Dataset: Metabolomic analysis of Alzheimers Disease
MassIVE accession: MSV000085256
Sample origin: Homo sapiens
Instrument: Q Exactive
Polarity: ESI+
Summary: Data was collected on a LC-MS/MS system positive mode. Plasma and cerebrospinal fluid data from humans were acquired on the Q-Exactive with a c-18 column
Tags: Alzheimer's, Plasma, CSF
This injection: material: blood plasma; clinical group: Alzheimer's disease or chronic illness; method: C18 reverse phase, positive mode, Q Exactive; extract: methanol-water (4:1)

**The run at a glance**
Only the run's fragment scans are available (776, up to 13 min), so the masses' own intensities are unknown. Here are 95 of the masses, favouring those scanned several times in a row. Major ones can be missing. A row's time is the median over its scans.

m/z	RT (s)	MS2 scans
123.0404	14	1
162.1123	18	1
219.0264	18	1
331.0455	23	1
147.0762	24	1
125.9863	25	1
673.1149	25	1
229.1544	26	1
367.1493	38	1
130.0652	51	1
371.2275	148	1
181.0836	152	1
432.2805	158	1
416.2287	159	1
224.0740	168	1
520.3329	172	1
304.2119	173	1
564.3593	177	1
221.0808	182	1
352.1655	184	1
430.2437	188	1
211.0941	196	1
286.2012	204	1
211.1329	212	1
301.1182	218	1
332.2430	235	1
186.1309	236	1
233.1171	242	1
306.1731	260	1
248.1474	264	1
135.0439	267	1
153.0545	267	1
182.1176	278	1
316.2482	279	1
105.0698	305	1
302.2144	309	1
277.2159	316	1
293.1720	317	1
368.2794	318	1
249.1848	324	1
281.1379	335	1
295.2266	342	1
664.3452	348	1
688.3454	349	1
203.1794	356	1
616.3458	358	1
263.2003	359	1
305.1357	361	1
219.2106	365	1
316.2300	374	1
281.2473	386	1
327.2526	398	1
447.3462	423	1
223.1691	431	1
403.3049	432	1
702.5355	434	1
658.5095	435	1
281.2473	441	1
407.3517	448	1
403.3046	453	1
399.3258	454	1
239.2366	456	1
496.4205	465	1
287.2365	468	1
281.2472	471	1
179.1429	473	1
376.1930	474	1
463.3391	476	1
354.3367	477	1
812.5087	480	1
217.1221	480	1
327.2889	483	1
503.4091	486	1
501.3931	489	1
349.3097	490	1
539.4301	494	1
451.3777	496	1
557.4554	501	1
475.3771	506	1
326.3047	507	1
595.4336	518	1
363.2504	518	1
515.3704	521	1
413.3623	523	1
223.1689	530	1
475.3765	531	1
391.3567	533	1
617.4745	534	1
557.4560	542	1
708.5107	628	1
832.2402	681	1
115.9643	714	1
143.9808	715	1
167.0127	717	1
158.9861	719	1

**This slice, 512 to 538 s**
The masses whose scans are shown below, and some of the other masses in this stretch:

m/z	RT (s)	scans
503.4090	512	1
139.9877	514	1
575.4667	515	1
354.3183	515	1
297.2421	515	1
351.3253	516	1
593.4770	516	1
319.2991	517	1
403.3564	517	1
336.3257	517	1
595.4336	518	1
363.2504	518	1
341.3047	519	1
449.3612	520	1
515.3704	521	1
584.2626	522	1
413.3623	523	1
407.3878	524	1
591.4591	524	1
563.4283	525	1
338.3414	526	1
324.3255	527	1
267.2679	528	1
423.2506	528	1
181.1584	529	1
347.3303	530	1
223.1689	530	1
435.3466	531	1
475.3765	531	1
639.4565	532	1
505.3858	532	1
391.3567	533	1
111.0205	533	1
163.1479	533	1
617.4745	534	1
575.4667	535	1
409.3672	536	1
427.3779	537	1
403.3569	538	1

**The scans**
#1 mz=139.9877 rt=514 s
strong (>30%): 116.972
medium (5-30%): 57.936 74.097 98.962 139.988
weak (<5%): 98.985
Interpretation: Reads as inorganic or metal-containing ion.

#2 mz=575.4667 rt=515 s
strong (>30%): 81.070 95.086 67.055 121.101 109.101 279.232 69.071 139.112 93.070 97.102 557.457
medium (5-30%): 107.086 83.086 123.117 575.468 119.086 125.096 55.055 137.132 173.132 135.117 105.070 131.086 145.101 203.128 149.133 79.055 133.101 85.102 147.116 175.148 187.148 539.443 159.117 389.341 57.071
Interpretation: Best ion formula, uncertain: C36H63O5+.
Peak formulas, by exact mass:
55.055 = C4H7+
57.071 = C4H9+
67.055 = C5H7+
69.071 = C5H9+
79.055 = C6H7+
81.070 = C6H9+
83.086 = C6H11+
85.102 = C6H13+
93.070 = C7H9+
95.086 = C7H11+
97.102 = C7H13+
105.070 = C8H9+
107.086 = C8H11+
109.101 = C8H13+
119.086 = C9H11+
121.101 = C9H13+
123.117 = C9H15+
125.096 = C8H13O+
131.086 = C10H11+
133.101 = C10H13+
135.117 = C10H15+
137.132 = C10H17+
139.112 = C9H15O+
145.101 = C11H13+
147.116 = C11H15+
149.133 = C11H17+
159.117 = C12H15+
173.132 = C13H17+
175.148 = C13H19+
187.148 = C14H19+
203.128 = C10H19O4+
279.232 = C18H31O2+
557.457 = C36H61O4+ (H2O lost)
575.468 = precursor

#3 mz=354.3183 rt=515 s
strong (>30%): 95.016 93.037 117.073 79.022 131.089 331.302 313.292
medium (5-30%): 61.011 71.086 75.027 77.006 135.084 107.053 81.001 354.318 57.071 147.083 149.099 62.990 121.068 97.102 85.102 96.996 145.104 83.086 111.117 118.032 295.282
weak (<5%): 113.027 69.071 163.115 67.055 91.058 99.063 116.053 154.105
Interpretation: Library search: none. Formula: undetermined. Small ions: 111.117 C8H15+, 97.102 C7H13+, 85.102 C6H13+, 83.086 C6H11+.

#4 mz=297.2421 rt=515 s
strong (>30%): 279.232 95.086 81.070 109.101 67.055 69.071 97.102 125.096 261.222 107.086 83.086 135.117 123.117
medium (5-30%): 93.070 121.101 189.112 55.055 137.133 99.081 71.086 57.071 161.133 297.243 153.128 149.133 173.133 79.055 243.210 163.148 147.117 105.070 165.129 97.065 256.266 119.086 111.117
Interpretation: A weak lead: FA 18:1;O2, C18H34O4, [M+H-H2O]+.
Peak formulas, by exact mass:
55.055 = C4H7+
57.071 = C4H9+
67.055 = C5H7+
69.071 = C5H9+
71.086 = C5H11+
79.055 = C6H7+
81.070 = C6H9+
83.086 = C6H11+
93.070 = C7H9+
95.086 = C7H11+
97.065 = C6H9O+
97.102 = C7H13+
99.081 = C6H11O+
105.070 = C8H9+
107.086 = C8H11+
109.101 = C8H13+
111.117 = C8H15+
119.086 = C9H11+
121.101 = C9H13+
123.117 = C9H15+
125.096 = C8H13O+
135.117 = C10H15+
137.133 = C10H17+
147.117 = C11H15+
149.133 = C11H17+
153.128 = C10H17O+
161.133 = C12H17+
163.148 = C12H19+
165.129 = C11H17O+
261.222 = C18H29O+ (2 H2O lost)
279.232 = C18H31O2+ (H2O lost)
297.243 = precursor

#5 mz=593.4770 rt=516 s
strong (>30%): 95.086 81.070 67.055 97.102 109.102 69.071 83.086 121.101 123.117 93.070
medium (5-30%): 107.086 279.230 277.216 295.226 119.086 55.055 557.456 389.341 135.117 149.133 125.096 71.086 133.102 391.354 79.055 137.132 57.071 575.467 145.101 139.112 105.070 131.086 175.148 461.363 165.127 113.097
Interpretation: Best ion formula, uncertain: C36H65O6+. Another ion of the same compound would help confirm this.
Peak formulas, by exact mass:
55.055 = C4H7+
57.071 = C4H9+
67.055 = C5H7+
69.071 = C5H9+
71.086 = C5H11+
79.055 = C6H7+
81.070 = C6H9+
83.086 = C6H11+
93.070 = C7H9+
95.086 = C7H11+
97.102 = C7H13+
105.070 = C8H9+
107.086 = C8H11+
109.102 = C8H13+
113.097 = C7H13O+
119.086 = C9H11+
121.101 = C9H13+
123.117 = C9H15+
125.096 = C8H13O+
131.086 = C10H11+
133.102 = C10H13+
135.117 = C10H15+
137.132 = C10H17+
139.112 = C9H15O+
145.101 = C11H13+
149.133 = C11H17+
165.127 = C11H17O+
175.148 = C13H19+
461.363 = C29H49O4+
557.456 = C36H61O4+ (2 H2O lost)

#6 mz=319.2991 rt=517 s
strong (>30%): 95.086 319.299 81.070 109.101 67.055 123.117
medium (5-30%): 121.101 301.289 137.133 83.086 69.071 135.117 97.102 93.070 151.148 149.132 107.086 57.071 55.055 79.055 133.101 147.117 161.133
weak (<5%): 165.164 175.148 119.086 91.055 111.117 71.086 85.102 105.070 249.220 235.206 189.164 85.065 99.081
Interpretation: C22H39O+; most likely C22H40O2 as [M+H-H2O]+. No structure assigned.
Peak formulas, by exact mass:
55.055 = C4H7+
57.071 = C4H9+
67.055 = C5H7+
69.071 = C5H9+
79.055 = C6H7+
81.070 = C6H9+
83.086 = C6H11+
93.070 = C7H9+
95.086 = C7H11+
97.102 = C7H13+
107.086 = C8H11+
109.101 = C8H13+
121.101 = C9H13+
123.117 = C9H15+
133.101 = C10H13+
135.117 = C10H15+
137.133 = C10H17+
147.117 = C11H15+
149.132 = C11H17+
151.148 = C11H19+
161.133 = C12H17+
165.164 = C12H21+
175.148 = C13H19+
301.289 = C22H37+ (H2O lost)
319.299 = precursor

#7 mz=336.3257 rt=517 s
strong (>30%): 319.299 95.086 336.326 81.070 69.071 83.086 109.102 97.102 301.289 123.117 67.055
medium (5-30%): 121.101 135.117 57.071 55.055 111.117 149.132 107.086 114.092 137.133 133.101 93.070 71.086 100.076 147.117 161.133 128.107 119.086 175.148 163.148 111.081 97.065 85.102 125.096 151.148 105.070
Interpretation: The ion is C22H42NO+.
Peak formulas, by exact mass:
55.055 = C4H7+
57.071 = C4H9+
67.055 = C5H7+
69.071 = C5H9+
71.086 = C5H11+
81.070 = C6H9+
83.086 = C6H11+
85.102 = C6H13+
93.070 = C7H9+
95.086 = C7H11+
97.065 = C6H9O+
97.102 = C7H13+
100.076 = C5H10NO+
105.070 = C8H9+
107.086 = C8H11+
109.102 = C8H13+
111.081 = C7H11O+
111.117 = C8H15+
114.092 = C6H12NO+
119.086 = C9H11+
121.101 = C9H13+
123.117 = C9H15+
125.096 = C8H13O+
128.107 = C7H14NO+
133.101 = C10H13+
135.117 = C10H15+
137.133 = C10H17+
147.117 = C11H15+
149.132 = C11H17+
151.148 = C11H19+
161.133 = C12H17+
163.148 = C12H19+
175.148 = C13H19+
336.326 = precursor

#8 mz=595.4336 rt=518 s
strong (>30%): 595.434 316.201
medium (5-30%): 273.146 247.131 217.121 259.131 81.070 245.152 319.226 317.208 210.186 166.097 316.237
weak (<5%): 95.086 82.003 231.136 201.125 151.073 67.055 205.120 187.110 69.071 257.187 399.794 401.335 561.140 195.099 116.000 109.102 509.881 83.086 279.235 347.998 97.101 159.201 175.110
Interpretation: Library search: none. Formula: undetermined. Small ions: 95.086 C7H11+, 81.070 C6H9+.

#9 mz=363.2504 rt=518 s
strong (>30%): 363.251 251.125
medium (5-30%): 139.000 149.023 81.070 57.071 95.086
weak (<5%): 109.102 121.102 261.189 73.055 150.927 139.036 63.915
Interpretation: Tentatively Bis(2-ethylhexyl), CCCCC(CC)COC(=O)C=CC(=O)OCC(CC)CCCC (C20H36O4, [M+Na]+). Likely class: Fatty Acyls.
Structure candidates for C20H36O4 [M+Na]+, most likely first:
Bis(2-ethylhexyl), CCCCC(CC)COC(=O)C=CC(=O)OCC(CC)CCCC, p=0.66
2-Butenedioic acid (2Z)-, dioctyl ester, CCCCCCCCOC(=O)C=CC(=O)OCCCCCCCC, p=0.11
bis(6-methylheptyl) (Z)-but-2-enedioate, CC(C)CCCCCOC(=O)C=CC(=O)OCCCCCC(C)C, p=0.08
not listed, p=0.15
Peak formulas, by exact mass:
57.071 = C4H9+
81.070 = C6H9+
95.086 = C7H11+
109.102 = C8H13+
121.102 = C9H13+
139.000 = C4H4NaO4+
251.125 = C12H20NaO4+
363.251 = precursor

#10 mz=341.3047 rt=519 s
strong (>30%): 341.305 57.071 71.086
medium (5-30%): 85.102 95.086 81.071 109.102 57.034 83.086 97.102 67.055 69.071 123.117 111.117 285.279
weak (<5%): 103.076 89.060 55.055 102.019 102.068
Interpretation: Likely the lipid MG 18:0 (C21H42O4, [M+H-H2O]+).
Peak formulas, by exact mass:
55.055 = C4H7+
57.034 = C3H5O+
57.071 = C4H9+
67.055 = C5H7+
69.071 = C5H9+
71.086 = C5H11+
81.071 = C6H9+
83.086 = C6H11+
85.102 = C6H13+
95.086 = C7H11+
97.102 = C7H13+
103.076 = C5H11O2+
109.102 = C8H13+
111.117 = C8H15+
123.117 = C9H15+
341.305 = precursor

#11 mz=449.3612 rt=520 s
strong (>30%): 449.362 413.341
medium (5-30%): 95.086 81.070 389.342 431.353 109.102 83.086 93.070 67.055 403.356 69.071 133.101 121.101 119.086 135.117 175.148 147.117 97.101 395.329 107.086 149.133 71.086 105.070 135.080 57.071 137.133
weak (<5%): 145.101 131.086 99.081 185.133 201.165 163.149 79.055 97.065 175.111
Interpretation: The ion is C28H49O4+.
Peak formulas, by exact mass:
57.071 = C4H9+
67.055 = C5H7+
69.071 = C5H9+
71.086 = C5H11+
79.055 = C6H7+
81.070 = C6H9+
83.086 = C6H11+
93.070 = C7H9+
95.086 = C7H11+
97.065 = C6H9O+
97.101 = C7H13+
99.081 = C6H11O+
105.070 = C8H9+
107.086 = C8H11+
109.102 = C8H13+
119.086 = C9H11+
121.101 = C9H13+
131.086 = C10H11+
133.101 = C10H13+
135.080 = C9H11O+
135.117 = C10H15+
137.133 = C10H17+
145.101 = C11H13+
147.117 = C11H15+
149.133 = C11H17+
163.149 = C12H19+
175.148 = C13H19+
185.133 = C14H17+
201.165 = C15H21+
389.342 = C26H45O2+ (C2H4O2 lost)
431.353 = C28H47O3+ (H2O lost)
449.362 = precursor

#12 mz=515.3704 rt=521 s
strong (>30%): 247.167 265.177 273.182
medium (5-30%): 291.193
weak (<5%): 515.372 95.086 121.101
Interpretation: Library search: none. Formula: undetermined.

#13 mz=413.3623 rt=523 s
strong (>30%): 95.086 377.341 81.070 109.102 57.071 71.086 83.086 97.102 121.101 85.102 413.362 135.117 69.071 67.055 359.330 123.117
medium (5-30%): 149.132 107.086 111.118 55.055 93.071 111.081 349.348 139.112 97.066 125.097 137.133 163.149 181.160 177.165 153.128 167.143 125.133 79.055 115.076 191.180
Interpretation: C25H49O4+; most likely C25H48O4 as [M+H]+. No structure assigned. Likely class: Fatty Acyls.
Structure candidates for C25H48O4 [M+H]+, most likely first:
Pentacosanedioic acid, O=C(O)CCCCCCCCCCCCCCCCCCCCCCCC(=O)O, p=0.44
2,2,4-tri(propan-2-yl)hexadecanedioic acid, CC(C)C(CCCCCCCCCCCC(=O)O)CC(C(=O)O)(C(C)C)C(C)C, p=0.03
not listed, p=0.53
Peak formulas, by exact mass:
55.055 = C4H7+
57.071 = C4H9+
67.055 = C5H7+
69.071 = C5H9+
71.086 = C5H11+
79.055 = C6H7+
81.070 = C6H9+
83.086 = C6H11+
85.102 = C6H13+
93.071 = C7H9+
95.086 = C7H11+
97.066 = C6H9O+
97.102 = C7H13+
107.086 = C8H11+
109.102 = C8H13+
111.081 = C7H11O+
111.118 = C8H15+
115.076 = C6H11O2+
121.101 = C9H13+
123.117 = C9H15+
125.097 = C8H13O+
125.133 = C9H17+
135.117 = C10H15+
137.133 = C10H17+
139.112 = C9H15O+
149.132 = C11H17+
153.128 = C10H17O+
163.149 = C12H19+
167.143 = C11H19O+
177.165 = C13H21+
181.160 = C12H21O+
191.180 = C14H23+
349.348 = C24H45O+ (CH2O2 + H2O lost)
413.362 = precursor

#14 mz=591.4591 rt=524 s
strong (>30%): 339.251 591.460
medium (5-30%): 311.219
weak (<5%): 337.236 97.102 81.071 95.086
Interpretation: Best ion formula, uncertain: C34H64NaO6+.
Peak formulas, by exact mass:
311.219 = C16H32NaO4+
339.251 = C18H36NaO4+
591.460 = precursor

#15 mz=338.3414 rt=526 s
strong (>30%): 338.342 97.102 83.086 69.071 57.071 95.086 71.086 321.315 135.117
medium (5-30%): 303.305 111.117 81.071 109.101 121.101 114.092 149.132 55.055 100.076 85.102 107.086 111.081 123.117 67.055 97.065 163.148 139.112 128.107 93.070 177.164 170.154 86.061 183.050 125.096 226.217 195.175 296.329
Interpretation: C22H44NO+; most likely C22H43NO as [M+H]+. No structure assigned.
Peak formulas, by exact mass:
55.055 = C4H7+
57.071 = C4H9+
67.055 = C5H7+
69.071 = C5H9+
71.086 = C5H11+
81.071 = C6H9+
83.086 = C6H11+
85.102 = C6H13+
86.061 = C4H8NO+
93.070 = C7H9+
95.086 = C7H11+
97.065 = C6H9O+
97.102 = C7H13+
100.076 = C5H10NO+
107.086 = C8H11+
109.101 = C8H13+
111.081 = C7H11O+
111.117 = C8H15+
114.092 = C6H12NO+
121.101 = C9H13+
123.117 = C9H15+
125.096 = C8H13O+
128.107 = C7H14NO+
135.117 = C10H15+
139.112 = C9H15O+
149.132 = C11H17+
163.148 = C12H19+
170.154 = C10H20NO+
177.164 = C13H21+
195.175 = C13H23O+
226.217 = C14H28NO+
303.305 = C22H39+ (H2O + NH3 lost)
338.342 = precursor

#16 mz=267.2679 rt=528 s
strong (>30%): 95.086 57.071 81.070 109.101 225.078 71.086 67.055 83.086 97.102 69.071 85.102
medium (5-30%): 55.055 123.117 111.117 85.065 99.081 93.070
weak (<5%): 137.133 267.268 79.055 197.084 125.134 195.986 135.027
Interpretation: The ion is C18H35O+.
Structure candidates for C18H34O [M+H]+, most likely first:
octadec-1-yn-3-ol, C#CC(O)CCCCCCCCCCCCCCC, p=0.05
octadec-1-en-5-one, C=CCCC(=O)CCCCCCCCCCCCC, p=0.05
octadec-17-en-6-one, C=CCCCCCCCCCCC(=O)CCCCC, p=0.04
not listed, p=0.86
Peak formulas, by exact mass:
55.055 = C4H7+
57.071 = C4H9+
67.055 = C5H7+
69.071 = C5H9+
71.086 = C5H11+
79.055 = C6H7+
81.070 = C6H9+
83.086 = C6H11+
85.065 = C5H9O+
85.102 = C6H13+
93.070 = C7H9+
95.086 = C7H11+
97.102 = C7H13+
99.081 = C6H11O+
109.101 = C8H13+
111.117 = C8H15+
123.117 = C9H15+
137.133 = C10H17+
267.268 = precursor

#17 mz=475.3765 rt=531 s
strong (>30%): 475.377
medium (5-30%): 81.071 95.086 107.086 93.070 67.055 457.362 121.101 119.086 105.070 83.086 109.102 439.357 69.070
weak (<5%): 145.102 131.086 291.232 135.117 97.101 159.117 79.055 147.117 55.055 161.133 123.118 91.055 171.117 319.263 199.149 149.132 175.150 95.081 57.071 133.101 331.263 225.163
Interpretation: Level 3: related to the [M+H]+ ion of Methyl Deoxycholate, COC(=O)CCC(C)C1CCC2C3CCC4CC(O)CCC4(C)C3CC(O)C12C, with +C5H8 (+68.0626 Da). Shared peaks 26, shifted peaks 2. Ion C30H51O4+, neutral C30H50O4. The link is tentative.
Peak formulas, by exact mass:
55.055 = C4H7+
57.071 = C4H9+
67.055 = C5H7+
69.070 = C5H9+
79.055 = C6H7+
81.071 = C6H9+
83.086 = C6H11+
91.055 = C7H7+
93.070 = C7H9+
95.086 = C7H11+
105.070 = C8H9+
107.086 = C8H11+
109.102 = C8H13+
119.086 = C9H11+
121.101 = C9H13+
123.118 = C9H15+
131.086 = C10H11+
133.101 = C10H13+
135.117 = C10H15+
145.102 = C11H13+
147.117 = C11H15+
149.132 = C11H17+
159.117 = C12H15+
161.133 = C12H17+
171.117 = C13H15+
175.150 = C13H19+
199.149 = C15H19+
475.377 = precursor

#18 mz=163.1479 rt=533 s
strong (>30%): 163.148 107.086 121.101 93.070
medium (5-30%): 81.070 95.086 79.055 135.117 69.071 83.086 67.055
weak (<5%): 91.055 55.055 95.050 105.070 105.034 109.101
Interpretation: The ion is C12H19+.
Peak formulas, by exact mass:
55.055 = C4H7+
67.055 = C5H7+ (C7H12 lost)
69.071 = C5H9+ (C7H10 lost)
79.055 = C6H7+ (C6H12 lost)
81.070 = C6H9+ (C6H10 lost)
83.086 = C6H11+ (C6H8 lost)
91.055 = C7H7+ (C5H12 lost)
93.070 = C7H9+ (C5H10 lost)
95.086 = C7H11+ (C5H8 lost)
107.086 = C8H11+ (C4H8 lost)
121.101 = C9H13+ (C3H6 lost)
135.117 = C10H15+ (C2H4 lost)
163.148 = precursor

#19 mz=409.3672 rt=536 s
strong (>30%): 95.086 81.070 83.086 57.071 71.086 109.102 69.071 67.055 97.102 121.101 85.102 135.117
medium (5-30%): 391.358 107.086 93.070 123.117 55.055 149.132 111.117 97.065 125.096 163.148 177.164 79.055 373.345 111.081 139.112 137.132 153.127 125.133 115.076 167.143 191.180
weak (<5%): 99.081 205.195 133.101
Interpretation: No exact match. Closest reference: FA 22:1 ([M+H]+ 339.3258), shifted by +70.0419 (+C4H6O). (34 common, 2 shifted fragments) Likely C26H48O3, observed as [M+H]+.
Peak formulas, by exact mass:
55.055 = C4H7+
57.071 = C4H9+
67.055 = C5H7+
69.071 = C5H9+
71.086 = C5H11+
79.055 = C6H7+
81.070 = C6H9+
83.086 = C6H11+
85.102 = C6H13+
93.070 = C7H9+
95.086 = C7H11+
97.065 = C6H9O+
97.102 = C7H13+
99.081 = C6H11O+
107.086 = C8H11+
109.102 = C8H13+
111.081 = C7H11O+
111.117 = C8H15+
121.101 = C9H13+
123.117 = C9H15+
125.096 = C8H13O+
125.133 = C9H17+
135.117 = C10H15+
137.132 = C10H17+
139.112 = C9H15O+
149.132 = C11H17+
153.127 = C10H17O+
163.148 = C12H19+
167.143 = C11H19O+
177.164 = C13H21+
191.180 = C14H23+
205.195 = C15H25+
391.358 = C26H47O2+ (H2O lost)

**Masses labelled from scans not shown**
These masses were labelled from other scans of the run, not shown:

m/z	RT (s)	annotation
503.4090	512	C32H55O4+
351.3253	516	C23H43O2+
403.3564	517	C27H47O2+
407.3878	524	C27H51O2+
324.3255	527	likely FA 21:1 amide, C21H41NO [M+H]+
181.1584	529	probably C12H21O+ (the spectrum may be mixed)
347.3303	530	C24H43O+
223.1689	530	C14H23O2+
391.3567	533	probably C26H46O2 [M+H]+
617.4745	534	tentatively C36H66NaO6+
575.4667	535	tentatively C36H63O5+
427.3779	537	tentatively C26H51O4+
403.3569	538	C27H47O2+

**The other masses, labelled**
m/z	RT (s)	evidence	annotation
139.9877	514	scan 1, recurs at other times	probably an inorganic or metal-containing ion (perhaps background, or a peak's tail)
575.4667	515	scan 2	tentatively C36H63O5+
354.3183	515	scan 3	unknown
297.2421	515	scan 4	tentatively FA 18:1;O2, C18H34O4 [M+H-H2O]+
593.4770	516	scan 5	tentatively C36H65O6+
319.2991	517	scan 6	probably C22H40O2 [M+H-H2O]+
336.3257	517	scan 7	C22H42NO+
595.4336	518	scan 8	unknown
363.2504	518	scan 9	tentatively Bis(2-ethylhexyl), C20H36O4 [M+Na]+, usually a lab contaminant
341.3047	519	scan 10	likely MG 18:0, C21H42O4 [M+H-H2O]+
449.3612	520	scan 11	C28H49O4+
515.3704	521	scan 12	unknown
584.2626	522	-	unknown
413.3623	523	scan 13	probably C25H48O4 [M+H]+
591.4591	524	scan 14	tentatively C34H64NaO6+
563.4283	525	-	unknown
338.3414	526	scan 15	probably C22H43NO [M+H]+
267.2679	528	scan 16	C18H35O+
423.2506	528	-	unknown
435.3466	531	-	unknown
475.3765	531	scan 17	probably C30H50O4 [M+H]+
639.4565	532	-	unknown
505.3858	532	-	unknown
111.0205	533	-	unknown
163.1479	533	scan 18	C12H19+
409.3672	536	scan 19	probably C26H48O3 [M+H]+